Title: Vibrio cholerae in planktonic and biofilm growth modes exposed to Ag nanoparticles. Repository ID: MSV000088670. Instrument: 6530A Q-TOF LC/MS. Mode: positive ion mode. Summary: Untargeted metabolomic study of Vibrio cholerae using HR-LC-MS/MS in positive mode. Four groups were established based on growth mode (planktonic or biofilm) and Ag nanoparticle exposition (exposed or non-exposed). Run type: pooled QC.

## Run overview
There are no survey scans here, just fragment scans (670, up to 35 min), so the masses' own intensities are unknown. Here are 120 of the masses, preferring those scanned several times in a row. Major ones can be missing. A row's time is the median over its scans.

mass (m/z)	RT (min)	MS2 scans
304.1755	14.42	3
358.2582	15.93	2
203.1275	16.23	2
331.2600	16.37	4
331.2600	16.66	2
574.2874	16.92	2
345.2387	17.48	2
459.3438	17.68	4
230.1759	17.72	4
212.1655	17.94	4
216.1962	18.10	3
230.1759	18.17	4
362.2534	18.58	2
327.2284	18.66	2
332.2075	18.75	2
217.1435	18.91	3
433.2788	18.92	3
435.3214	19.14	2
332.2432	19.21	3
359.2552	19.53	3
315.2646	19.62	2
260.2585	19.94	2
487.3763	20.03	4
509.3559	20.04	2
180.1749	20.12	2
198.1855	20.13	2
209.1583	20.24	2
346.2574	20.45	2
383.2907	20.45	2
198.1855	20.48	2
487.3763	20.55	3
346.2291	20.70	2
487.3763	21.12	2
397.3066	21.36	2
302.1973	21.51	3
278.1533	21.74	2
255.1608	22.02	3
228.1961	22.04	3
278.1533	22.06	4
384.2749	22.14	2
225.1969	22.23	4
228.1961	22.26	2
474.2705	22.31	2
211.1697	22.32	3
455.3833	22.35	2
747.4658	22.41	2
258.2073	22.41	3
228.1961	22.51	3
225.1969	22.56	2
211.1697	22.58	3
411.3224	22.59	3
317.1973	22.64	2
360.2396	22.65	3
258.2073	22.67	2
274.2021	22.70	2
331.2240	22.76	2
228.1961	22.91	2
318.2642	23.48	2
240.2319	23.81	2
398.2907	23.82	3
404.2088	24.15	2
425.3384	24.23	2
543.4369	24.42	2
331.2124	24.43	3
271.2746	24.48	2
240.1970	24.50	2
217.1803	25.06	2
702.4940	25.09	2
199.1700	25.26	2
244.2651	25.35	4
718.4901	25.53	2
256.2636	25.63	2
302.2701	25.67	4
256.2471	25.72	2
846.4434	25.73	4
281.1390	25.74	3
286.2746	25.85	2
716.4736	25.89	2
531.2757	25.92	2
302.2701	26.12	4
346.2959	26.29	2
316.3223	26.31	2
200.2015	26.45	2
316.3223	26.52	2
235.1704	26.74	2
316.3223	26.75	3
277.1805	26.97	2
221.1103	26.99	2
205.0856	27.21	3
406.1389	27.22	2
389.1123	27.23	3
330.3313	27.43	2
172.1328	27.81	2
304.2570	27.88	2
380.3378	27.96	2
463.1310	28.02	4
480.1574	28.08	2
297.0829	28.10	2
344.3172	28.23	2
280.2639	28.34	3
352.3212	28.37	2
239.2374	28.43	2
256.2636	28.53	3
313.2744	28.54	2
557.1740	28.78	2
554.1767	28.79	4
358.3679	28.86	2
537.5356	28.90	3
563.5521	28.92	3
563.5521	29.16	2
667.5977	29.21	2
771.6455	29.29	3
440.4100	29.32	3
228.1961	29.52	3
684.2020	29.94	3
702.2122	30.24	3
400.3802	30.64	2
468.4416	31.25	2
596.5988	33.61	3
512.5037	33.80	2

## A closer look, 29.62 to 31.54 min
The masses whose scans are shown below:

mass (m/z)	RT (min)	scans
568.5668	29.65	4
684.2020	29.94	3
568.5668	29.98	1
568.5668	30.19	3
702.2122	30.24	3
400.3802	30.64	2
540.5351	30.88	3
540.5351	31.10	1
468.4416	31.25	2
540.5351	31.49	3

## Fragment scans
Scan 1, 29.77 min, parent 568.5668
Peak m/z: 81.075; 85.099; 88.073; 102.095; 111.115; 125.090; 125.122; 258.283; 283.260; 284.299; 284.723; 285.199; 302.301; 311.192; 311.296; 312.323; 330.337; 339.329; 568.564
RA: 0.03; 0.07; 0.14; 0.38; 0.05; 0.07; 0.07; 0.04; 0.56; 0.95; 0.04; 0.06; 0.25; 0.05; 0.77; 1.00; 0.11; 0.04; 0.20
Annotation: Tentative composition C36H74NO3+. This scan alone may not settle the call. Some main peaks are unassigned, so the spectrum may be mixed.

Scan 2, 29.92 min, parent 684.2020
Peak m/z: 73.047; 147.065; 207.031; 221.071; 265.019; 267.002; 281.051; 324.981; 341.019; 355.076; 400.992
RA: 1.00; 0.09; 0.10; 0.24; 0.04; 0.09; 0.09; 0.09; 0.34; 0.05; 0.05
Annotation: Reads as siloxane background ion.

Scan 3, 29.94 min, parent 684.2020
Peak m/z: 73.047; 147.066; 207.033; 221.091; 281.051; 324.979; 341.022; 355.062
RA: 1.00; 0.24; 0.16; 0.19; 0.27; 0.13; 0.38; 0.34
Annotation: Reads as siloxane background ion.

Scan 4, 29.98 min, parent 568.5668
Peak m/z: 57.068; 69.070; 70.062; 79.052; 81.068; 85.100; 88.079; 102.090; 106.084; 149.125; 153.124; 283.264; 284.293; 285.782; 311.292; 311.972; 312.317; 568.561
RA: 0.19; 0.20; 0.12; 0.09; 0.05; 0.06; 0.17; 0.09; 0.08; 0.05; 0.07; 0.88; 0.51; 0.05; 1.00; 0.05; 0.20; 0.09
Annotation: Ion formula C36H74NO3+; adduct and structure open. Class: Fatty Acyls. This scan alone may not settle the call.
Peaks:
- 568.561 precursor
- 311.292 C20H39O2+
- 284.293 C18H38NO+
- 283.264 C18H35O2+
- 69.070 C5H9+

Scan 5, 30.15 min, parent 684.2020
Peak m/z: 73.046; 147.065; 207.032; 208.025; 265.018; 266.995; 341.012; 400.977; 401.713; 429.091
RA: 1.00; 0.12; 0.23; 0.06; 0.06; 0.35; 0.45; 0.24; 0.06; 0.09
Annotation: Reads as siloxane background ion.

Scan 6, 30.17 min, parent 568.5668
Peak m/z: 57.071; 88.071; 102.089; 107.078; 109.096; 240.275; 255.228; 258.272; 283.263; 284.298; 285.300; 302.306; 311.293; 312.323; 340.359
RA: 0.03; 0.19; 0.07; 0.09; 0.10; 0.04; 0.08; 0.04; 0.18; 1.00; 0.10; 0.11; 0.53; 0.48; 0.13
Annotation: Ion formula C36H74NO3+; adduct and structure open. This scan alone may not settle the call.

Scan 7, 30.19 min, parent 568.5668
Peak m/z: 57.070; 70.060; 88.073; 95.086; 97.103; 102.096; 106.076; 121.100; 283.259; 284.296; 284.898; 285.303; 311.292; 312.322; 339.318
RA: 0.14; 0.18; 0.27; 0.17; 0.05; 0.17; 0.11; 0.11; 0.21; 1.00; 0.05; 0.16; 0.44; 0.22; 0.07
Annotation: Ion formula C36H74NO3+; adduct and structure open. This scan alone may not settle the call.

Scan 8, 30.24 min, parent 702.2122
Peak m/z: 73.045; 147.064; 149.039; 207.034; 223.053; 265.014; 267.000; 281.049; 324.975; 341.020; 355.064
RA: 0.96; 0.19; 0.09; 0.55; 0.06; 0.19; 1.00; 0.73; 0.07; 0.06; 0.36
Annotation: Reads as siloxane background ion.

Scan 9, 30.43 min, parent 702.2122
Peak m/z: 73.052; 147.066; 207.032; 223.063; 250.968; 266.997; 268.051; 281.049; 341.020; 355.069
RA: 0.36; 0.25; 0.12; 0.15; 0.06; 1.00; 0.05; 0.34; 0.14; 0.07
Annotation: Reads as siloxane background ion.

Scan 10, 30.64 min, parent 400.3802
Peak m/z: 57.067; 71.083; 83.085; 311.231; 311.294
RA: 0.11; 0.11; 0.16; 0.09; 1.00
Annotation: Likely formula C24H50NO3 ([M]+, ion C24H50NO3+).
Structure candidates for C24H50NO3 [M]+, most likely first:
- 2-hydroxyethyl-dimethyl-(2-octadecanoyloxyethyl)azanium, CCCCCCCCCCCCCCCCCC(=O)OCC[N+](C)(C)CCO, p=0.49
- something else, p=0.51
Peaks:
- 311.294 C20H39O2+
- 83.085 C6H11+

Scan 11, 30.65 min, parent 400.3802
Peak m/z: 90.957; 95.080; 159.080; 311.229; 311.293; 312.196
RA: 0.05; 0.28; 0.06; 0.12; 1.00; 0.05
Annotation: Tentative composition C24H50NO3+.
Peaks:
- 311.293 C20H39O2+

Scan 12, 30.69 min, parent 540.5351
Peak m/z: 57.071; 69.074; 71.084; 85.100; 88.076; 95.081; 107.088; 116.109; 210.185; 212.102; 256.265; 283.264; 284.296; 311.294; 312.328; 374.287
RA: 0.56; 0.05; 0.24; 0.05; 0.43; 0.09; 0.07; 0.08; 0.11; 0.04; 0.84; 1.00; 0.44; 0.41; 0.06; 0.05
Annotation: Ion formula C34H70NO3+; adduct and structure open.
Peaks:
- 311.294 C20H39O2+
- 283.264 C18H35O2+
- 210.185 C13H24NO+
- 88.076 C4H10NO+
- 71.084 C5H11+
- 57.071 C4H9+

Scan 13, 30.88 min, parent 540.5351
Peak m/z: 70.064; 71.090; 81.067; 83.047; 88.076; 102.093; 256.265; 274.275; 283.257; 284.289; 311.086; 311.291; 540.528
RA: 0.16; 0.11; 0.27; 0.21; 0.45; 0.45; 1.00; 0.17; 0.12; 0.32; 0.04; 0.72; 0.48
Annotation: Ion formula C34H70NO3+; adduct and structure open. This scan alone may not settle the call.

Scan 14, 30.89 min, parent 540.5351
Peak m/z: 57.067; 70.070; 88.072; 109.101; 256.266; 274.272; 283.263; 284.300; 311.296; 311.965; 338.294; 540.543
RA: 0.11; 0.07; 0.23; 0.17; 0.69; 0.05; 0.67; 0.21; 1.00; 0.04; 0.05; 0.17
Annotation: Ion formula C34H70NO3+; adduct and structure open. This scan alone may not settle the call.
Peaks:
- 311.296 C20H39O2+
- 283.263 C18H35O2+
- 274.272 C16H36NO2+
- 109.101 C8H13+

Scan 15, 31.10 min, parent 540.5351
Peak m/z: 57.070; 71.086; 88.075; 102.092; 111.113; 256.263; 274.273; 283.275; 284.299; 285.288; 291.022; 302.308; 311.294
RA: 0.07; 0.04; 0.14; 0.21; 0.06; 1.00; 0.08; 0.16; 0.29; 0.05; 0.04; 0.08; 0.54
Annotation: Ion formula C34H70NO3+; adduct and structure open.
Peaks:
- 311.294 C20H39O2+
- 274.273 C16H36NO2+
- 256.263 C16H34NO+
- 88.075 C4H10NO+
- 57.070 C4H9+

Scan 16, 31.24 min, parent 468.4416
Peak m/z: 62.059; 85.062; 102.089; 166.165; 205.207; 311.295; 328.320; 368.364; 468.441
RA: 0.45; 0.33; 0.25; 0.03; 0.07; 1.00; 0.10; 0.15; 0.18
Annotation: Tentatively CCCCCCCCCCCCCCCCCC(=O)OCCN1C(C)(C)CC(O)CC1(C)C or a related isomer (C29H57NO3, [M+H]+). This scan alone may not settle the call.
Peaks:
- 468.441 precursor
- 328.320 C20H42NO2+
- 311.295 C20H39O2+

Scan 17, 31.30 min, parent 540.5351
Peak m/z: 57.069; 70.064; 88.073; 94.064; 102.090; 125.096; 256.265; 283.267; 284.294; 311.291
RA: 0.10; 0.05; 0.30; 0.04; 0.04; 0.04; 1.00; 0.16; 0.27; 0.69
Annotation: Tentative composition C34H70NO3+. This spectrum alone may not be enough to confirm it.

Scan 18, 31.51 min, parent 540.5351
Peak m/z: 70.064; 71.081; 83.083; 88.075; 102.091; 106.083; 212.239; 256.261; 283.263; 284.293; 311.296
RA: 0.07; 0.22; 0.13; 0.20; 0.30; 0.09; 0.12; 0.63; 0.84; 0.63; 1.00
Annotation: Tentative composition C34H70NO3+. This spectrum alone may not be enough to confirm it.

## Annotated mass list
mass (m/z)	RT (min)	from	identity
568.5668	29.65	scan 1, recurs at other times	tentatively C36H74NO3+ (the spectrum may be mixed) (perhaps background, or a peak's tail)
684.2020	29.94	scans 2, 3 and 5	probably a siloxane background ion
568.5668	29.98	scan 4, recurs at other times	probably C36H74NO3+ (perhaps background, or a peak's tail)
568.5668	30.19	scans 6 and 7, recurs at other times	probably C36H74NO3+ (perhaps background, or a peak's tail)
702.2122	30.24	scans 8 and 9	probably a siloxane background ion
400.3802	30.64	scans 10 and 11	probably C24H50NO3 [M]+
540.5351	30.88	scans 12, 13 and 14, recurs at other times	C34H70NO3+ (perhaps background, or a peak's tail)
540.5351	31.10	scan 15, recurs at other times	C34H70NO3+ (perhaps background, or a peak's tail)
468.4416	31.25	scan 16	tentatively CCCCCCCCCCCCCCCCCC(=O)OCCN1C(C)(C)CC(O)CC1(C)C or an isomer, C29H57NO3 [M+H]+, usually a lab contaminant
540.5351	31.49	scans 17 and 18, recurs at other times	tentatively C34H70NO3+ (perhaps background, or a peak's tail)